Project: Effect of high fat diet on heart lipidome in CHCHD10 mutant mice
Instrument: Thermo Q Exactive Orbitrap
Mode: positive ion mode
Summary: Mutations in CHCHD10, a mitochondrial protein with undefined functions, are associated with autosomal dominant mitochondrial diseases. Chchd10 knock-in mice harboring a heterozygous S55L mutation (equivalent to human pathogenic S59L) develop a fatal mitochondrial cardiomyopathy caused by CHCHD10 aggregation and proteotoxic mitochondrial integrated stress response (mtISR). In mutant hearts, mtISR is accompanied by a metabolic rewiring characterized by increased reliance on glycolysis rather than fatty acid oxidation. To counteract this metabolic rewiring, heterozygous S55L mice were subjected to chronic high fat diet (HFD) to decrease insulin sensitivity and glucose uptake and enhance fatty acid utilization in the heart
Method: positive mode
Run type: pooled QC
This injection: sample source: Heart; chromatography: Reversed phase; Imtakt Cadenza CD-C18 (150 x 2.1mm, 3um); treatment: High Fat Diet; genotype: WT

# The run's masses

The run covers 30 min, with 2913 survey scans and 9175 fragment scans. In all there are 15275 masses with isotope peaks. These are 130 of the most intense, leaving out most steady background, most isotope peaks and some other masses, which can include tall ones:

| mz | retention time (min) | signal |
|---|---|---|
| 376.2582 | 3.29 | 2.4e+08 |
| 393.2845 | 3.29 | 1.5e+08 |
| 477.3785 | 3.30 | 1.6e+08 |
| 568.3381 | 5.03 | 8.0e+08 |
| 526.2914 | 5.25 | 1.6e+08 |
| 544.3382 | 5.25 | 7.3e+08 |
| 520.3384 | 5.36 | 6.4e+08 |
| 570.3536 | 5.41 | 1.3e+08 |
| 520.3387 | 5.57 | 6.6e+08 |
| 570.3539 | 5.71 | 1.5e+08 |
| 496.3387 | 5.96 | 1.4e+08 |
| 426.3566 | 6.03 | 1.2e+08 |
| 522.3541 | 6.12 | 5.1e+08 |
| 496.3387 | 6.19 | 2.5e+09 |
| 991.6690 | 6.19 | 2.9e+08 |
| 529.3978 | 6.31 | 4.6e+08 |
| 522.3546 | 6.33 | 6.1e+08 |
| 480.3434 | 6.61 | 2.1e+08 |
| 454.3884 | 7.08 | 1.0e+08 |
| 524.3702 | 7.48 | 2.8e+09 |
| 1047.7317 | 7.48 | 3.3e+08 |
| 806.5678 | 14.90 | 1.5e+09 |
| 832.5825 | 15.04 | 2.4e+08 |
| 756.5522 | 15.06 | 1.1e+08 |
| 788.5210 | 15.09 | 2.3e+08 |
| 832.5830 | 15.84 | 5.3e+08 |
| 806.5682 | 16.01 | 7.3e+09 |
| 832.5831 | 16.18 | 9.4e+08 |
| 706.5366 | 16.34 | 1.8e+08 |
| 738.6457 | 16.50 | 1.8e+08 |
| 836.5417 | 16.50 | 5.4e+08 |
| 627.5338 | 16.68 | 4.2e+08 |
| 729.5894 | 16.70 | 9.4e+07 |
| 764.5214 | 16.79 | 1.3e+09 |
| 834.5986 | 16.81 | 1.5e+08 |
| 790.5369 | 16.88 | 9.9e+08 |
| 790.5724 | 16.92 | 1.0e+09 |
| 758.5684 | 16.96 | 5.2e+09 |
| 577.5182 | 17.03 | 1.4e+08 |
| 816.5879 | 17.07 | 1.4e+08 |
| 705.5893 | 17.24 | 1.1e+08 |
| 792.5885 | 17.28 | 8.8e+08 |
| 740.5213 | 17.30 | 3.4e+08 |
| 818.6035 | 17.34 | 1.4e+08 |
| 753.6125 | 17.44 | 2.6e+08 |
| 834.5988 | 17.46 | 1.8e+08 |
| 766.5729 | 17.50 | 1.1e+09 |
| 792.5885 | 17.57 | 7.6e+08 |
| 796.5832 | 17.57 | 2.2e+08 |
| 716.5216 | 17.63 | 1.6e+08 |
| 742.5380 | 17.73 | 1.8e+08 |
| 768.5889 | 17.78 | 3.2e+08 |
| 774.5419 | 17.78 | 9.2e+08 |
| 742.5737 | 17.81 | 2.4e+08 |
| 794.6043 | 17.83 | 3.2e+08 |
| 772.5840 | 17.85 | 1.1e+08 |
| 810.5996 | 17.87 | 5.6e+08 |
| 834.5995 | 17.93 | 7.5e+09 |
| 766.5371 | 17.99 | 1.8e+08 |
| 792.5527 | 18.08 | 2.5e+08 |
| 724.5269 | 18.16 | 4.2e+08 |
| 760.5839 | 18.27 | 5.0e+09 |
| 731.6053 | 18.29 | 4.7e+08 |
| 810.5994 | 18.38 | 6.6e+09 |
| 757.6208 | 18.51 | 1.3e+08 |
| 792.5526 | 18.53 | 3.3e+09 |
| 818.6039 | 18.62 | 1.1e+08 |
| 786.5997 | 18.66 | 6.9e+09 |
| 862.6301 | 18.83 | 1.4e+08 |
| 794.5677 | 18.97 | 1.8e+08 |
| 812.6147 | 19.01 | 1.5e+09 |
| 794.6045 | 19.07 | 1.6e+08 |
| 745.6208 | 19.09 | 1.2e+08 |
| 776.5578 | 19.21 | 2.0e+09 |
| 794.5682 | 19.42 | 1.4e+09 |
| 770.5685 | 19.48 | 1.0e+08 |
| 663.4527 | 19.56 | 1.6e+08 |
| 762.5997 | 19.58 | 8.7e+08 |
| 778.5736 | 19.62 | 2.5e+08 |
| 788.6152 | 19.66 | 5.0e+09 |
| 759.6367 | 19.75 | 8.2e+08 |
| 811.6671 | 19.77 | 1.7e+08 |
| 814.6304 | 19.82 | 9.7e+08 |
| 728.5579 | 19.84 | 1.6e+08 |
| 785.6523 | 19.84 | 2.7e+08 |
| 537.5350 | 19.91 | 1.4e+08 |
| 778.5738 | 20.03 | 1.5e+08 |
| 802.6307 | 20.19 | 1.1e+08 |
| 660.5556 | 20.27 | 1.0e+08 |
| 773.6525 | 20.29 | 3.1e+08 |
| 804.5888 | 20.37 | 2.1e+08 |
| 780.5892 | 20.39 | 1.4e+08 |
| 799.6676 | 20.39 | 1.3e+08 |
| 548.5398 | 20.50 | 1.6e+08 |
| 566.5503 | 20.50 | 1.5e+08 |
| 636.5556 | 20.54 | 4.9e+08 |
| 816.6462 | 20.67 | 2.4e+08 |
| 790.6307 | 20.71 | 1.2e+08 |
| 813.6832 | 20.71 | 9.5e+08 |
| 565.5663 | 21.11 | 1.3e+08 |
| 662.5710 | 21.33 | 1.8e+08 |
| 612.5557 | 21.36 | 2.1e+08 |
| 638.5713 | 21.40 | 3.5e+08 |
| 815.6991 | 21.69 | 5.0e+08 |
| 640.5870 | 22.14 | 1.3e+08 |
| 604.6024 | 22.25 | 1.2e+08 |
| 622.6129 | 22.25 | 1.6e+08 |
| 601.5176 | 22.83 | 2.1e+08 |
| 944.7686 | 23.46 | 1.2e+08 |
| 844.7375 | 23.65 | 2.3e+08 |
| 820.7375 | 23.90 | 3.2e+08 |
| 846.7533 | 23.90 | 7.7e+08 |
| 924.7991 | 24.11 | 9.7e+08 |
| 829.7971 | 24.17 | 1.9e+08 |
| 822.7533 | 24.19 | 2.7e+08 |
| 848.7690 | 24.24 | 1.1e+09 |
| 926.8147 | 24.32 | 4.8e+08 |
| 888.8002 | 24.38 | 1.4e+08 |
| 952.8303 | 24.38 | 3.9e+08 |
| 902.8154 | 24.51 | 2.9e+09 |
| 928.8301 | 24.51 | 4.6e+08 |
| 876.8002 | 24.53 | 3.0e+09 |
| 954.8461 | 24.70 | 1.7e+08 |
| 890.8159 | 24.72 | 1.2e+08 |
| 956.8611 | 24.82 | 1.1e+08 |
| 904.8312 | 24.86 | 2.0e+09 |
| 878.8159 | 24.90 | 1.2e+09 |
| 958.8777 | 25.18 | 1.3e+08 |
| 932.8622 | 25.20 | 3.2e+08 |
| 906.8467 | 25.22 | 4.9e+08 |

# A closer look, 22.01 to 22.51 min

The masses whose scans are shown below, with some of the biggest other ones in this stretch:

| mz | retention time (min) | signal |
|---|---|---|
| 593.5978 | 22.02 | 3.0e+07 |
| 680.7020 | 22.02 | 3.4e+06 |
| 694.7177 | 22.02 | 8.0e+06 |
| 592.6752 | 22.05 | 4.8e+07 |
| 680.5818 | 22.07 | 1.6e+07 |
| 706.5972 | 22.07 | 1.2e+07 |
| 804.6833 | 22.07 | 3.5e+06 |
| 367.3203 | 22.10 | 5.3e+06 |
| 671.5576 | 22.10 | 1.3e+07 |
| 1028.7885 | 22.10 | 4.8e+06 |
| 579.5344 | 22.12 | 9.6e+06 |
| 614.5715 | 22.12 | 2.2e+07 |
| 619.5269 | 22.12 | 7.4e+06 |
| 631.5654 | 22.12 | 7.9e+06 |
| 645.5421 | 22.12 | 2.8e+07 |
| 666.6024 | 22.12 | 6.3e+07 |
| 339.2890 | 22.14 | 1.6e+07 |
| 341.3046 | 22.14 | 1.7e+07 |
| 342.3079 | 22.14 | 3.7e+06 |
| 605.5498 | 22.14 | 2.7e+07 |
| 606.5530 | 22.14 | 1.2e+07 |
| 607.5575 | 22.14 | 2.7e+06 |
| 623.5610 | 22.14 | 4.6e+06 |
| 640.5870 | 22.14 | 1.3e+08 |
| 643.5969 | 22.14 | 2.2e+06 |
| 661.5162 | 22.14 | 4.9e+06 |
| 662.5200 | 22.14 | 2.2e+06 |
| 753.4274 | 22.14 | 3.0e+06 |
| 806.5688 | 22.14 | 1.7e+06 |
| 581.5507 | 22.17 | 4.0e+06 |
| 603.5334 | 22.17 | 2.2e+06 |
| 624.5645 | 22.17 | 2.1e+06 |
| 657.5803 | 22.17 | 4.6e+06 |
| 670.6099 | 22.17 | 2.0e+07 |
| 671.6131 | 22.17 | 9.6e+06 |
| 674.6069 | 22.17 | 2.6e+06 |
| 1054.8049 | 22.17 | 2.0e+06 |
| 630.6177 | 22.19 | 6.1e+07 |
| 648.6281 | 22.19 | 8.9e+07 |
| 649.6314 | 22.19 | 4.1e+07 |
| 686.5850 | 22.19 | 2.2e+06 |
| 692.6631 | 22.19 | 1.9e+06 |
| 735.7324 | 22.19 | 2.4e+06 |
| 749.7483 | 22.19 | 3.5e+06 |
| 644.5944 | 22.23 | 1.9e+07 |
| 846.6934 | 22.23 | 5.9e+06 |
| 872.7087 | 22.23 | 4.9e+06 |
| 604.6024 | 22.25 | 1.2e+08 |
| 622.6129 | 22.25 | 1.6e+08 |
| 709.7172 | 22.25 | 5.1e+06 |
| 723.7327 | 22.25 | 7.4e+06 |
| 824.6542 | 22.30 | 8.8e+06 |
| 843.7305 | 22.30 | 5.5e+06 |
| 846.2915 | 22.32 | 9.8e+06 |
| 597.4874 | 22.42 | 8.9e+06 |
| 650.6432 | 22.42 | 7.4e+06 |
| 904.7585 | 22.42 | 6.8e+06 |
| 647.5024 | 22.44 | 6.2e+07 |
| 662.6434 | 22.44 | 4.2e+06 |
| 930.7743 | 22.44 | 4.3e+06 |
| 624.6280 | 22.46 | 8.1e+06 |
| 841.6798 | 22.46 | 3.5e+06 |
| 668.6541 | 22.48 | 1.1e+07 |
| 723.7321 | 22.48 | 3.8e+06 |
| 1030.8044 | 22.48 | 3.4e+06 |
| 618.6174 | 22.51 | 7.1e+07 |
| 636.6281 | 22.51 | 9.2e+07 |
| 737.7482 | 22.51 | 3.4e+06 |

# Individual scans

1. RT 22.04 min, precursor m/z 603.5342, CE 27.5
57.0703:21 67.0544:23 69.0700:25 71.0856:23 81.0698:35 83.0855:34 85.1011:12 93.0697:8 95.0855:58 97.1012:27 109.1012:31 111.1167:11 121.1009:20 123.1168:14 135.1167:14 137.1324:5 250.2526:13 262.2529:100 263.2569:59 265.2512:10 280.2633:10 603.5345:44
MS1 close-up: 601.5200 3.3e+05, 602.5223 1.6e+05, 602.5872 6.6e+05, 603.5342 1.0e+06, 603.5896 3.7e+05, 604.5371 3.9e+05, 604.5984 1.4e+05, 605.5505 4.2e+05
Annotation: Fragments with one fitting formula: 137.1324 C10H17+, 135.1167 C10H15+, 123.1168 C9H15+, 121.1009 C9H13+, 111.1167 C8H15+, 109.1012 C8H13+, 97.1012 C7H13+, 95.0855 C7H11+, 93.0697 C7H9+, 85.1011 C6H13+, 83.0855 C6H11+, 81.0698 C6H9+, 71.0856 C5H11+, 69.0700 C5H9+, 67.0544 C5H7+, 57.0703 C4H9+.

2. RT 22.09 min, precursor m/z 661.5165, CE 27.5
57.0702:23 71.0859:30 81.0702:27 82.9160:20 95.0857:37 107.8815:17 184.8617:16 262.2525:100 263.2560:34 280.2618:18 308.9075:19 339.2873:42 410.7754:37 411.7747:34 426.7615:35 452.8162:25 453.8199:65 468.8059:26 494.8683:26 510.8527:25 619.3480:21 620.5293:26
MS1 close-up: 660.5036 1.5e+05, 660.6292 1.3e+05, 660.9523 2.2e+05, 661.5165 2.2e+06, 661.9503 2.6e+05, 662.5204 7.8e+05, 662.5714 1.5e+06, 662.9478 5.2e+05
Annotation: Ion formula C39H74KO5+; adduct and structure open. Another ion of the same compound would help confirm this. Some main peaks are unassigned, so the spectrum may be mixed.

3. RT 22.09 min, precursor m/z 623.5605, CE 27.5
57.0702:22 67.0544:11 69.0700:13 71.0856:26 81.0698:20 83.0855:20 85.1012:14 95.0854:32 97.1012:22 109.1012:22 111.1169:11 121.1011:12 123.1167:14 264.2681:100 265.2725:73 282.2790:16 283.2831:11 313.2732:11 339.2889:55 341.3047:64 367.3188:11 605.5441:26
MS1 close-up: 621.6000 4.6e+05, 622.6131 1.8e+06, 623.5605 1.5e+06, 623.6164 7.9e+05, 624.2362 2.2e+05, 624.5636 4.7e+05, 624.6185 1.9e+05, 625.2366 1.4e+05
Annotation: Elutes with scan 2, and together they fit one molecule, C39H74O5, as [M+K]+ there and [M+H]+ here. So this ion is probably C39H75O5+.
Annotated peaks:
367.3188 = C23H43O3+
341.3047 = C21H41O3+
339.2889 = C21H39O3+
313.2732 = C19H37O3+
123.1167 = C9H15+
121.1011 = C9H13+
111.1169 = C8H15+
109.1012 = C8H13+
97.1012 = C7H13+
95.0854 = C7H11+
85.1012 = C6H13+
83.0855 = C6H11+
81.0698 = C6H9+
71.0856 = C5H11+
69.0700 = C5H9+
67.0544 = C5H7+
57.0702 = C4H9+

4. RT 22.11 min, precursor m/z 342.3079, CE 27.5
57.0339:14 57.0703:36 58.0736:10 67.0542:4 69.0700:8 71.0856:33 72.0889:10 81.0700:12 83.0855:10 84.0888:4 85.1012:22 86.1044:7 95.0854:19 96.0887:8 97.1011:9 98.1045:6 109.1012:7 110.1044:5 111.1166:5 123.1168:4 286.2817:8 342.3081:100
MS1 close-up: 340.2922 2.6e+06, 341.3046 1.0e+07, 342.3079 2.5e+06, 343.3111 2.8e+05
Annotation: Fragments with one fitting formula: 123.1168 C9H15+, 111.1166 C8H15+, 109.1012 C8H13+, 97.1011 C7H13+, 95.0854 C7H11+, 85.1012 C6H13+, 83.0855 C6H11+, 81.0700 C6H9+, 71.0856 C5H11+, 69.0700 C5H9+, 67.0542 C5H7+, 57.0703 C4H9+, 57.0339 C3H5O+.

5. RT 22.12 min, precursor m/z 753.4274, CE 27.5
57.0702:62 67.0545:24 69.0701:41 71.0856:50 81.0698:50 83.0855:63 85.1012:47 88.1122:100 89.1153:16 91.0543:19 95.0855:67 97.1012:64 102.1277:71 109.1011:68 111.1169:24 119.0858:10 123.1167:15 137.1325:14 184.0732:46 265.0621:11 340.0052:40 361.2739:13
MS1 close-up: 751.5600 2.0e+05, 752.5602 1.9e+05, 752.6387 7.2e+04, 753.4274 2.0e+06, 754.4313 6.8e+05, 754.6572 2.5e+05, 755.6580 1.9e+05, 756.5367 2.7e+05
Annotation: Fragments with one fitting formula: 137.1325 C10H17+, 123.1167 C9H15+, 119.0858 C9H11+, 111.1169 C8H15+, 109.1011 C8H13+, 102.1277 C6H16N+, 97.1012 C7H13+, 95.0855 C7H11+, 91.0543 C7H7+, 88.1122 C5H14N+, 85.1012 C6H13+, 83.0855 C6H11+, 81.0698 C6H9+, 71.0856 C5H11+, 69.0701 C5H9+, 67.0545 C5H7+, 57.0702 C4H9+. Often a marker: 91.0543 (benzyl or tropylium); isomers are possible.

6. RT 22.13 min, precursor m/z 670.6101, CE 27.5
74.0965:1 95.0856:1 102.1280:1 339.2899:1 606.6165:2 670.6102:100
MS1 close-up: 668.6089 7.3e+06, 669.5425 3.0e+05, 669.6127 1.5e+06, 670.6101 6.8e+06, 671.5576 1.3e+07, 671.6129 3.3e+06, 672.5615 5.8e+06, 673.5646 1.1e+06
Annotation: Tentatively the lipid Cer 42:2;O2 (C42H81NO3, [M+Na]+). Another ion of the same compound would help confirm this. Estimated probability 0.57.
Annotated peaks:
670.6102 = C42H81NNaO3+ (precursor)
606.6165 = C40H80NO2+ loss of C2HNaO
339.2899 = C21H39O3+
102.1280 = C6H16N+
95.0856 = C7H11+
74.0965 = C4H12N+

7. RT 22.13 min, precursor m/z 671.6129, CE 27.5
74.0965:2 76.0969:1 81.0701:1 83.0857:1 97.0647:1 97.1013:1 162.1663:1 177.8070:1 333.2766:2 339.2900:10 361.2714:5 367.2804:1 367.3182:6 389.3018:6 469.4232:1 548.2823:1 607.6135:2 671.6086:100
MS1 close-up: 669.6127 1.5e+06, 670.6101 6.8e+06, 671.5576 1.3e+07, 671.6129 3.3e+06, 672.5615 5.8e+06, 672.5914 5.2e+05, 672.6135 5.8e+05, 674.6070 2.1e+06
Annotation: Fragments with one fitting formula: 97.1013 C7H13+, 97.0647 C6H9O+, 83.0857 C6H11+, 81.0701 C6H9+, 74.0965 C4H12N+. The spectrum may be mixed.

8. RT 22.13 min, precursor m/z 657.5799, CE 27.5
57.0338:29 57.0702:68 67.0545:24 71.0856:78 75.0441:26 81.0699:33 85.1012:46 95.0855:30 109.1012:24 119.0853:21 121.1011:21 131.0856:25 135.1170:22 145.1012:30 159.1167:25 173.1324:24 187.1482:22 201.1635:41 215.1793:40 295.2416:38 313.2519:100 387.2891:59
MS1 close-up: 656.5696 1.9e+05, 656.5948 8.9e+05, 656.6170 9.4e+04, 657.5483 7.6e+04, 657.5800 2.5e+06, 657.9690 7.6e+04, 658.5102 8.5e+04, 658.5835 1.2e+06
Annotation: Ion formula C43H77O4+; adduct and structure open. Estimated probability 1.00.
Annotated peaks:
387.2891 = C25H39O3+
313.2519 = C22H33O+
295.2416 = C22H31+
215.1793 = C16H23+
201.1635 = C15H21+
187.1482 = C14H19+
173.1324 = C13H17+
159.1167 = C12H15+
145.1012 = C11H13+
135.1170 = C10H15+
131.0856 = C10H11+
121.1011 = C9H13+
119.0853 = C9H11+
109.1012 = C8H13+
95.0855 = C7H11+
85.1012 = C6H13+
81.0699 = C6H9+
75.0441 = C3H7O2+
71.0856 = C5H11+
67.0545 = C5H7+
57.0702 = C4H9+
57.0338 = C3H5O+

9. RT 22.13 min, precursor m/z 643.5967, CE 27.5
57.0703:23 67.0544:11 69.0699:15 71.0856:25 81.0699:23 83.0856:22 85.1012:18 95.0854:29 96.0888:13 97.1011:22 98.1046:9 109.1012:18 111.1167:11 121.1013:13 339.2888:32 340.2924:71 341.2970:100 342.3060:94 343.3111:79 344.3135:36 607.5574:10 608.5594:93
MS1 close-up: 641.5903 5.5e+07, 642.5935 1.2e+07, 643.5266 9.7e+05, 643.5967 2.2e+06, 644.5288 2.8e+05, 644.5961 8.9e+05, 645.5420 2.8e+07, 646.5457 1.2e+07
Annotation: Precursor loses H2O + NH3 to 608.5594. Fragments with one fitting formula: 121.1013 C9H13+, 111.1167 C8H15+, 109.1012 C8H13+, 97.1011 C7H13+, 95.0854 C7H11+, 85.1012 C6H13+, 83.0856 C6H11+, 81.0699 C6H9+, 71.0856 C5H11+, 69.0699 C5H9+, 67.0544 C5H7+, 57.0703 C4H9+.

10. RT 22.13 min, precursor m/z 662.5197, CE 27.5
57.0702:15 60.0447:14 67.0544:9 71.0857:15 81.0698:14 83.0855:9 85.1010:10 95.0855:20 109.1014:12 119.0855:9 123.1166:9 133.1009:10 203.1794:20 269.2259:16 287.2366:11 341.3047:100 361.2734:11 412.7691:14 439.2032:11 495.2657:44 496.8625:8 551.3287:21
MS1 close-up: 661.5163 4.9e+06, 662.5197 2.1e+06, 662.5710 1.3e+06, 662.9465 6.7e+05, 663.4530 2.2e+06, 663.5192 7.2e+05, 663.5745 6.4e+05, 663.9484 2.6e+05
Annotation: Fragments with one fitting formula: 133.1009 C10H13+, 123.1166 C9H15+, 119.0855 C9H11+, 109.1014 C8H13+, 95.0855 C7H11+, 85.1010 C6H13+, 83.0855 C6H11+, 81.0698 C6H9+, 71.0857 C5H11+, 67.0544 C5H7+, 60.0447 C2H6NO+, 57.0702 C4H9+. The spectrum may be mixed.

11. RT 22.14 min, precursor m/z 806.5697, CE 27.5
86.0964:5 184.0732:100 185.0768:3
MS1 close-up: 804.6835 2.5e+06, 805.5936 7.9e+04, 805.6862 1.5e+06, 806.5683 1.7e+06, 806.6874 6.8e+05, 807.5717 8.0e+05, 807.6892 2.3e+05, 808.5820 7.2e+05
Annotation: Lipid: PC 38:6 (C46H80NO8P, [M+H]+).
Annotated peaks:
86.0964 = C5H12N+

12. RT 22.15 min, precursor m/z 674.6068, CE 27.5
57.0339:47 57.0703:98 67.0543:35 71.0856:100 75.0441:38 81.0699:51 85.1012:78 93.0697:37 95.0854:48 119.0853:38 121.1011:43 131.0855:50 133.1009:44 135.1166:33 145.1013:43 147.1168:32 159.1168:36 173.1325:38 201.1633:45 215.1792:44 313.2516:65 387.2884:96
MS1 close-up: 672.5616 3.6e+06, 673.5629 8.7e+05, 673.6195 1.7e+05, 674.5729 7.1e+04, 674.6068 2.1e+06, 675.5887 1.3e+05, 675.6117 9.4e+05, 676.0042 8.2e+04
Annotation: Tentative composition C43H80NO4+.
Annotated peaks:
313.2516 = C22H33O+
215.1792 = C16H23+
201.1633 = C15H21+
173.1325 = C13H17+
159.1168 = C12H15+
147.1168 = C11H15+
145.1013 = C11H13+
135.1166 = C10H15+
133.1009 = C10H13+
131.0855 = C10H11+
121.1011 = C9H13+
119.0853 = C9H11+
95.0854 = C7H11+
93.0697 = C7H9+
85.1012 = C6H13+
81.0699 = C6H9+
75.0441 = C3H7O2+
71.0856 = C5H11+
67.0543 = C5H7+
57.0703 = C4H9+
57.0339 = C3H5O+

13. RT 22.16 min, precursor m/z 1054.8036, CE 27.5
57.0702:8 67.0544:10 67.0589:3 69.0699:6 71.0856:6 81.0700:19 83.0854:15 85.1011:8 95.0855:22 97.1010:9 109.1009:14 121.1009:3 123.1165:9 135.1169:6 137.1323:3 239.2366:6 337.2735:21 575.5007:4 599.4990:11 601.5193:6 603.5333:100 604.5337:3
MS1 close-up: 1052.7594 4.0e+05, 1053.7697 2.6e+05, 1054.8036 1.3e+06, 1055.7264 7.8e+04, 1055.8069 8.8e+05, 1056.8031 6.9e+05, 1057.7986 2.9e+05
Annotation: Fragments with one fitting formula: 135.1169 C10H15+, 123.1165 C9H15+, 109.1009 C8H13+, 97.1010 C7H13+, 95.0855 C7H11+, 85.1011 C6H13+, 83.0854 C6H11+, 81.0700 C6H9+, 71.0856 C5H11+, 69.0699 C5H9+, 67.0544 C5H7+, 57.0702 C4H9+.

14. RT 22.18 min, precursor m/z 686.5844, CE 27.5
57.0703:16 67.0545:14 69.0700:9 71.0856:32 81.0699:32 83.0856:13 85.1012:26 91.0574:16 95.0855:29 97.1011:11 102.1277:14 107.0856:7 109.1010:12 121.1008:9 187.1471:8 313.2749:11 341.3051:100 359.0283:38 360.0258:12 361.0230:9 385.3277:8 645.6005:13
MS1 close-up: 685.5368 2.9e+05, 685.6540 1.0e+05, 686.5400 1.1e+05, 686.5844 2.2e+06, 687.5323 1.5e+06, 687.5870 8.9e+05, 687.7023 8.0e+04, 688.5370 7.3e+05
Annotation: Comes out with scan 6, and the two masses fit one molecule, C42H81NO3, as [M+Na]+ there and [M+K]+ here. Probably Cer 42:2;O2, C42H81NO3, as [M+K]+. Another ion of the same compound would help confirm this. Estimated probability 0.80.
Annotated peaks:
341.3051 = C21H41O3+
313.2749 = C22H35N+•
187.1471 = C14H19+
121.1008 = C9H13+
109.1010 = C8H13+
107.0856 = C8H11+
102.1277 = C6H16N+
97.1011 = C7H13+
95.0855 = C7H11+
85.1012 = C6H13+
83.0856 = C6H11+
81.0699 = C6H9+
71.0856 = C5H11+
69.0700 = C5H9+
67.0545 = C5H7+
57.0703 = C4H9+

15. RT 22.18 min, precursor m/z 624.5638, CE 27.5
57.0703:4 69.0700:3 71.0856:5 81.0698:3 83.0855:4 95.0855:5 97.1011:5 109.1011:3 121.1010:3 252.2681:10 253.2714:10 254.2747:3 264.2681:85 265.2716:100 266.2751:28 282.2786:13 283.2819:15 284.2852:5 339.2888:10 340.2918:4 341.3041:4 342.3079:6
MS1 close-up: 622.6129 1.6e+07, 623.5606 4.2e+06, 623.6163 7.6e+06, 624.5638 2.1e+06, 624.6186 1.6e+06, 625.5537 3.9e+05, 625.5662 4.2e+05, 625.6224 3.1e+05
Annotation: Ion formula C39H75O5+; adduct and structure open. The selected precursor is its M+1 isotope peak.

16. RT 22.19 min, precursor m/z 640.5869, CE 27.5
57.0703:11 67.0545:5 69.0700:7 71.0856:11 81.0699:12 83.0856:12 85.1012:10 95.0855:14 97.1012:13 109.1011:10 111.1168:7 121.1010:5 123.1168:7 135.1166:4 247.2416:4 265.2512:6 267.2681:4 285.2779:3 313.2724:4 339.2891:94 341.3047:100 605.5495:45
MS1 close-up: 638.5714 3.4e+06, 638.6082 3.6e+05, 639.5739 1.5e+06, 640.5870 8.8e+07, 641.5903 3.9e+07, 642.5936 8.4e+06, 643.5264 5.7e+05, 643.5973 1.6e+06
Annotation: Elutes with scan 2, and together they fit one molecule, C39H74O5, as [M+K]+ there and [M+NH4]+ here. diacylglycerol; DG 18:0_18:1; C39H74O5; [M+NH4]+.
Annotated peaks:
605.5495 = C39H73O4+ loss of H2O + NH3
341.3047 = C21H41O3+
339.2891 = C21H39O3+
313.2724 = C19H37O3+
265.2512 = C18H33O+
123.1168 = C9H15+
121.1010 = C9H13+
111.1168 = C8H15+
109.1011 = C8H13+
97.1012 = C7H13+
95.0855 = C7H11+
85.1012 = C6H13+
83.0856 = C6H11+
81.0699 = C6H9+
71.0856 = C5H11+
69.0700 = C5H9+
67.0545 = C5H7+
57.0703 = C4H9+

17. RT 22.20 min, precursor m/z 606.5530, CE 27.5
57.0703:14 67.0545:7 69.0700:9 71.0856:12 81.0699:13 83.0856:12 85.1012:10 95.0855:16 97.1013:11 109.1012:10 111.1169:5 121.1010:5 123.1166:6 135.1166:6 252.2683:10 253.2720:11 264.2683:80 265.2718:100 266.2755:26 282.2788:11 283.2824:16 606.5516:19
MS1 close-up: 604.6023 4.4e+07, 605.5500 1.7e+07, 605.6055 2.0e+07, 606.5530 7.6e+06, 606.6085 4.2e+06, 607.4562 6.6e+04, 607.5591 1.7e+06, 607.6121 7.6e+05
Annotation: Ion formula C39H73O4+; adduct and structure open. The selected precursor is its M+1 isotope peak.

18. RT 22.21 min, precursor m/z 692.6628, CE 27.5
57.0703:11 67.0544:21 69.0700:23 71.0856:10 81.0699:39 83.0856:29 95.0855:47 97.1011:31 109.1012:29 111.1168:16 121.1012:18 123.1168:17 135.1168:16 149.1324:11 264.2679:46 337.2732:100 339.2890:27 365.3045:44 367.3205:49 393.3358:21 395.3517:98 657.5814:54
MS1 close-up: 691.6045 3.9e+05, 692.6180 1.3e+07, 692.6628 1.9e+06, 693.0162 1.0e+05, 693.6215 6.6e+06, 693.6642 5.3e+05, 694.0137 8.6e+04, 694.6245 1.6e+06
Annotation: Fragments with one fitting formula: 149.1324 C11H17+, 135.1168 C10H15+, 123.1168 C9H15+, 121.1012 C9H13+, 111.1168 C8H15+, 109.1012 C8H13+, 97.1011 C7H13+, 95.0855 C7H11+, 83.0856 C6H11+, 81.0699 C6H9+, 71.0856 C5H11+, 69.0700 C5H9+, 67.0544 C5H7+, 57.0703 C4H9+. The spectrum may be mixed.

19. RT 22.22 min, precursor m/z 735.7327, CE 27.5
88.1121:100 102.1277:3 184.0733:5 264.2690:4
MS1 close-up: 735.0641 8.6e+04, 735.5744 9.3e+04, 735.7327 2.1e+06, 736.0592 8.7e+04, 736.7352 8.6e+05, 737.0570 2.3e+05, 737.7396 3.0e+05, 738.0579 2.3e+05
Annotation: Formula candidates: C47H95N2O3+ 0.57. If right, neutral C47H94N2O3, [M+H]+. Under C47H95N2O3+: assigned ions: 264.2690 C18H34N+, 88.1121 C5H14N+.

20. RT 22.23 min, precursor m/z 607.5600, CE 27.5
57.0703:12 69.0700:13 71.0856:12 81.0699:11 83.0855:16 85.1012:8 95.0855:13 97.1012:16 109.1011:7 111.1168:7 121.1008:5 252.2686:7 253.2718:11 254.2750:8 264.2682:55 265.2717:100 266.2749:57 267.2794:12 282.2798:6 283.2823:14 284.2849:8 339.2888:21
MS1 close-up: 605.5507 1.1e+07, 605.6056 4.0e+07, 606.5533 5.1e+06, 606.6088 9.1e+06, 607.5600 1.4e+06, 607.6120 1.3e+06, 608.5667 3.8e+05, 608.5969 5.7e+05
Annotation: Fragments with one fitting formula: 121.1008 C9H13+, 111.1168 C8H15+, 109.1011 C8H13+, 97.1012 C7H13+, 95.0855 C7H11+, 85.1012 C6H13+, 83.0855 C6H11+, 81.0699 C6H9+, 71.0856 C5H11+, 69.0700 C5H9+, 57.0703 C4H9+.

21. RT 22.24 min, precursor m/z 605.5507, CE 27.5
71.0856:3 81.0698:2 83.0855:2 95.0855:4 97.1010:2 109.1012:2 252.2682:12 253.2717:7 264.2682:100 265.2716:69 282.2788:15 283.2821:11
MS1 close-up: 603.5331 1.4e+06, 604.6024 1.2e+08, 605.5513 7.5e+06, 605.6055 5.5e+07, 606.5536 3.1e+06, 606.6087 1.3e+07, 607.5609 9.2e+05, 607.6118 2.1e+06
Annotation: Elutes with scan 16, which has this ion among its fragments, so it may be a piece broken off in the ion source. From this scan alone: Ion formula C39H73O4+; adduct and structure open. This scan alone may not settle the call. Some main peaks are unassigned, so the spectrum may be mixed. The spectrum may be mixed.

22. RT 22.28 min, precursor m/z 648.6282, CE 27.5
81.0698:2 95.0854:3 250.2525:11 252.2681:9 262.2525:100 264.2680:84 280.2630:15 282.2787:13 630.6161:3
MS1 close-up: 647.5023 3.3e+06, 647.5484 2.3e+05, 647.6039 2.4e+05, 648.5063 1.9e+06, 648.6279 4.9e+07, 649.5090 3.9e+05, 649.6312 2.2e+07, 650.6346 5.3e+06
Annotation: Comes out with scan 14, and together they fit one molecule, C42H81NO3, as [M+K]+ there and [M+H]+ here. Level 3: Cer 42:2;O2 | C42H81NO3 | [M+H]+. Sum composition; the individual chains are not resolved.
Annotated peaks:
282.2787 = C18H36NO+
280.2630 = C18H34NO+
264.2680 = C18H34N+
262.2525 = C18H32N+
252.2681 = C17H34N+
250.2525 = C17H32N+

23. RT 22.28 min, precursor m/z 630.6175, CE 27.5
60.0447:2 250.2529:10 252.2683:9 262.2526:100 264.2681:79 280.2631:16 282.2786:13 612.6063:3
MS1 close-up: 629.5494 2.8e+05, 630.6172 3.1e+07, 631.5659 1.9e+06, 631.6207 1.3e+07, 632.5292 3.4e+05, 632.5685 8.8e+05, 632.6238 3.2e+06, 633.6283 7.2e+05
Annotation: Lipid: Cer 42:2;O2 (C42H81NO3, [M+H-H2O]+). Sum composition; the individual chains are not resolved.
Annotated peaks:
282.2786 = C18H36NO+
280.2631 = C18H34NO+
264.2681 = C18H34N+
262.2526 = C18H32N+
252.2683 = C17H34N+
250.2529 = C17H32N+

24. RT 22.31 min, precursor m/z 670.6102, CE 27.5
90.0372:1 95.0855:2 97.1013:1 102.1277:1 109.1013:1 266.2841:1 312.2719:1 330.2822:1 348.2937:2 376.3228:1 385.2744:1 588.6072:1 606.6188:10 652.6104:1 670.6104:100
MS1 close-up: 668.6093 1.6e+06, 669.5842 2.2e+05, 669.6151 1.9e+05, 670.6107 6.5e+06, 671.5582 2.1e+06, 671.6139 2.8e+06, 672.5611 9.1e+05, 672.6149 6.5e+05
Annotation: Appears at about the same time as scan 14, and together they fit one molecule, C42H81NO3, as [M+K]+ there and [M+Na]+ here. [M+Na]+ of Cer 42:2;O2, C42H81NO3. Another ion of the same compound would help confirm this. Estimated probability 0.92.
Annotated peaks:
670.6104 = C42H81NNaO3+ (precursor)
606.6188 = C40H80NO2+ loss of C2HNaO
266.2841 = C18H36N+
109.1013 = C8H13+
102.1277 = C6H16N+
97.1013 = C7H13+
95.0855 = C7H11+

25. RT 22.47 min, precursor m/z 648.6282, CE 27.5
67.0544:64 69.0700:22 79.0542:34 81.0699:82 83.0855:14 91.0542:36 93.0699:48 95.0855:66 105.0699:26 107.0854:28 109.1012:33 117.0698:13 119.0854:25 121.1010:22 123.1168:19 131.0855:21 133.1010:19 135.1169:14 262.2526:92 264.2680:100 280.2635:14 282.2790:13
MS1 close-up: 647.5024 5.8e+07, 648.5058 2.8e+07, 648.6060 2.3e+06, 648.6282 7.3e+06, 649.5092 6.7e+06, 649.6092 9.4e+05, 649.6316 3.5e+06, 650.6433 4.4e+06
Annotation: This mass peaks at the same time as that of scan 14, and together they fit one molecule, C42H81NO3, as [M+K]+ there and [M+H]+ here. Probably Cer 42:2;O2, C42H81NO3, as [M+H]+. Estimated probability 0.89. The spectrum may be mixed.
Annotated peaks:
282.2790 = C18H36NO+
280.2635 = C18H34NO+
264.2680 = C18H34N+
262.2526 = C18H32N+
135.1169 = C10H15+
133.1010 = C10H13+
131.0855 = C10H11+
123.1168 = C9H15+
121.1010 = C9H13+
119.0854 = C9H11+
117.0698 = C9H9+
109.1012 = C8H13+
107.0854 = C8H11+
105.0699 = C8H9+
95.0855 = C7H11+
93.0699 = C7H9+
91.0542 = C7H7+
83.0855 = C6H11+
81.0699 = C6H9+
79.0542 = C6H7+
69.0700 = C5H9+
67.0544 = C5H7+

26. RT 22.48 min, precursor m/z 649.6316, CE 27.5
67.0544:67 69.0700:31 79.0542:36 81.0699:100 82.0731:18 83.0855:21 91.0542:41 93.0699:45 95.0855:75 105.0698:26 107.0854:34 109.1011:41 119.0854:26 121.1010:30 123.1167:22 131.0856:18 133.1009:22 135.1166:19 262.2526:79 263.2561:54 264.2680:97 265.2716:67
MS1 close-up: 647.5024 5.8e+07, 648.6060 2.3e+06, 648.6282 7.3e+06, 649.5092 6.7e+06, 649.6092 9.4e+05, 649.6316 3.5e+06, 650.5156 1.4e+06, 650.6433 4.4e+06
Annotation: [M+H]+ of Cer 42:2;O2, C42H81NO3. The selected precursor is its M+1 isotope peak. Estimated probability 0.92. The spectrum may be mixed.

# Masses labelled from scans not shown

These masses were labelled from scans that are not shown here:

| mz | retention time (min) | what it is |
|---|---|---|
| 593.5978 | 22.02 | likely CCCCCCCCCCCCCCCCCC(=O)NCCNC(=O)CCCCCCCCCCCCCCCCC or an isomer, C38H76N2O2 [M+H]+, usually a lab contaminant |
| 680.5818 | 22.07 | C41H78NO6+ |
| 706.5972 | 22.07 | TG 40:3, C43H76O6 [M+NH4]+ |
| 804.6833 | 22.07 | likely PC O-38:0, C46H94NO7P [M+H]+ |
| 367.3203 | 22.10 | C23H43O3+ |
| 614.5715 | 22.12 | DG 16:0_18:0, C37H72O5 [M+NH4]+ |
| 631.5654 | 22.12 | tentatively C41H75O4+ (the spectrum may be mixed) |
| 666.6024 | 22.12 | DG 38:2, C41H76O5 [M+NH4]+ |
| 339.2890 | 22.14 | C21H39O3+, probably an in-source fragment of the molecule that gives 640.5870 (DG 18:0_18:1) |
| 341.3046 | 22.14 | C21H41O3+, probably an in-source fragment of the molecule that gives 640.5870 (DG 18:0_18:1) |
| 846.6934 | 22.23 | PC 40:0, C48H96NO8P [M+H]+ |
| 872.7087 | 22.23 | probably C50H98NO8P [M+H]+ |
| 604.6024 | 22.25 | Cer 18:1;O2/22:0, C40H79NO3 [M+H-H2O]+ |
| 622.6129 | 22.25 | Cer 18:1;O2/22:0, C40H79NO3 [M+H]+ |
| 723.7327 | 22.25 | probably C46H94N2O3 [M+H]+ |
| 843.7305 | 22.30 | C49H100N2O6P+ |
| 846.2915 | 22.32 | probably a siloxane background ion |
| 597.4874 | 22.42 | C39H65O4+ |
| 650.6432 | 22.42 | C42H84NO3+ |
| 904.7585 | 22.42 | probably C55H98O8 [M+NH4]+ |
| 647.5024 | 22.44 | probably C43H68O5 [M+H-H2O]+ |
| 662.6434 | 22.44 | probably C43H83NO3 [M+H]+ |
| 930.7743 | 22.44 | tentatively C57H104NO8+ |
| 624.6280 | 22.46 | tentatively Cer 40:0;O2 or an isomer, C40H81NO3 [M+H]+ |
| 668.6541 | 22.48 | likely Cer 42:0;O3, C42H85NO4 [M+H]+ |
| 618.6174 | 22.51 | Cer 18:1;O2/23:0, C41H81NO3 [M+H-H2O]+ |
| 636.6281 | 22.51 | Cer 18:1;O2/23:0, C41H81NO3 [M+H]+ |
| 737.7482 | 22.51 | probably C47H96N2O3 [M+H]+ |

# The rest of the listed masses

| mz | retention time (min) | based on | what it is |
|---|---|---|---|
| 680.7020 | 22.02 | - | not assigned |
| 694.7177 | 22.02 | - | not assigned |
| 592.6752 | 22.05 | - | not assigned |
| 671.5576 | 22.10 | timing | probably [M+Na]+ of the molecule that gives 666.6024 (DG 38:2) |
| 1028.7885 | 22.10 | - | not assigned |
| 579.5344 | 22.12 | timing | probably [M+H-H2O]+ of the molecule that gives 614.5715 (DG 16:0_18:0) |
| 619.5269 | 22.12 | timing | probably [M+Na]+ of the molecule that gives 614.5715 (DG 16:0_18:0) |
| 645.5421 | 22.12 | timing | probably [M+Na]+ of the molecule that gives 640.5870 (DG 18:0_18:1) |
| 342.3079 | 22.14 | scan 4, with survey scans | probably an isotope peak of 341.3046 |
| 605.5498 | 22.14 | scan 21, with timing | C39H73O4+, probably an in-source fragment of the molecule that gives 640.5870 (DG 18:0_18:1) |
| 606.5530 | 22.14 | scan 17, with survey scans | probably an isotope peak of 605.5498 |
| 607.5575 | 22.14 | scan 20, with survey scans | probably an isotope peak of 605.5498 |
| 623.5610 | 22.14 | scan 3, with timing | probably [M+H]+ of the molecule that gives 640.5870 (DG 18:0_18:1) |
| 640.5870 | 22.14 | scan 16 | DG 18:0_18:1, C39H74O5 [M+NH4]+ |
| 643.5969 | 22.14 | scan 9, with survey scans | probably an isotope peak of 640.5870 |
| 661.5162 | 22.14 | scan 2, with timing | probably [M+K]+ of the molecule that gives 640.5870 (DG 18:0_18:1) |
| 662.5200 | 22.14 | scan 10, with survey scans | probably an isotope peak of 661.5162 |
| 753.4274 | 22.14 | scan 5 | not assigned |
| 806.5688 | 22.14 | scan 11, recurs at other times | PC 38:6, C46H80NO8P [M+H]+ (perhaps background, or a peak's tail) |
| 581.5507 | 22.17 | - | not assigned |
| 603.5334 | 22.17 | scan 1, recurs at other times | not assigned (perhaps background, or a peak's tail) |
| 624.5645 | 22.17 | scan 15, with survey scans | probably an isotope peak of 623.5610 |
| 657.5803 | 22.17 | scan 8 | C43H77O4+ |
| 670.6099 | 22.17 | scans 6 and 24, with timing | probably [M+Na]+ of the molecule that gives 648.6281 (Cer 42:2;O2) |
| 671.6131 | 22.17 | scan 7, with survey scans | probably an isotope peak of 670.6099 |
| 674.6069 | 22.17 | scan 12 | tentatively C43H80NO4+ |
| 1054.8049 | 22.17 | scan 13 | not assigned |
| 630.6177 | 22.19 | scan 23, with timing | probably [M+H-H2O]+ of the molecule that gives 648.6281 (Cer 42:2;O2) |
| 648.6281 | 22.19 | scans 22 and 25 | Cer 42:2;O2, C42H81NO3 [M+H]+ |
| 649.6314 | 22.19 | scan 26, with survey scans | probably an isotope peak of 648.6281 |
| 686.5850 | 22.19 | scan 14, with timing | probably [M+K]+ of the molecule that gives 648.6281 (Cer 42:2;O2) |
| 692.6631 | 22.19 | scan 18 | not assigned |
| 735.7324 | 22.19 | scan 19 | not assigned |
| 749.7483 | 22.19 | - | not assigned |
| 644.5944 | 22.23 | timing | probably [M+Na]+ of the molecule that gives 622.6129 (Cer 18:1;O2/22:0) |
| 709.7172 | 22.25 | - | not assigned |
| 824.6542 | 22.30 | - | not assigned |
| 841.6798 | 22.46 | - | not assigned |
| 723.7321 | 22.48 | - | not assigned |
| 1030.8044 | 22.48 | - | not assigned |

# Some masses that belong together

- At 22.12 min, 2 masses probably come from one molecule, DG 38:2 (C41H76O5): 666.6024 [M+NH4]+ and 671.5576 [M+Na]+.
- At 22.12 min, 3 masses probably come from one molecule, DG 16:0_18:0 (C37H72O5): 614.5715 [M+NH4]+, 619.5269 [M+Na]+ and 579.5344 [M+H-H2O]+.
- At 22.14 min, 7 masses probably come from one molecule, DG 18:0_18:1 (C39H74O5): 640.5870 [M+NH4]+, 623.5610 [M+H]+, 645.5421 [M+Na]+, 661.5162 [M+K]+, 339.2890 fragment, 341.3046 fragment and 605.5498 fragment.
- At 22.19 min, 4 masses probably come from one molecule, Cer 42:2;O2 (C42H81NO3): 648.6281 [M+H]+, 670.6099 [M+Na]+, 686.5850 [M+K]+ and 630.6177 [M+H-H2O]+.
- At 22.25 min, 2 masses probably come from one molecule, Cer 18:1;O2/22:0 (C40H79NO3): 622.6129 [M+H]+ and 644.5944 [M+Na]+.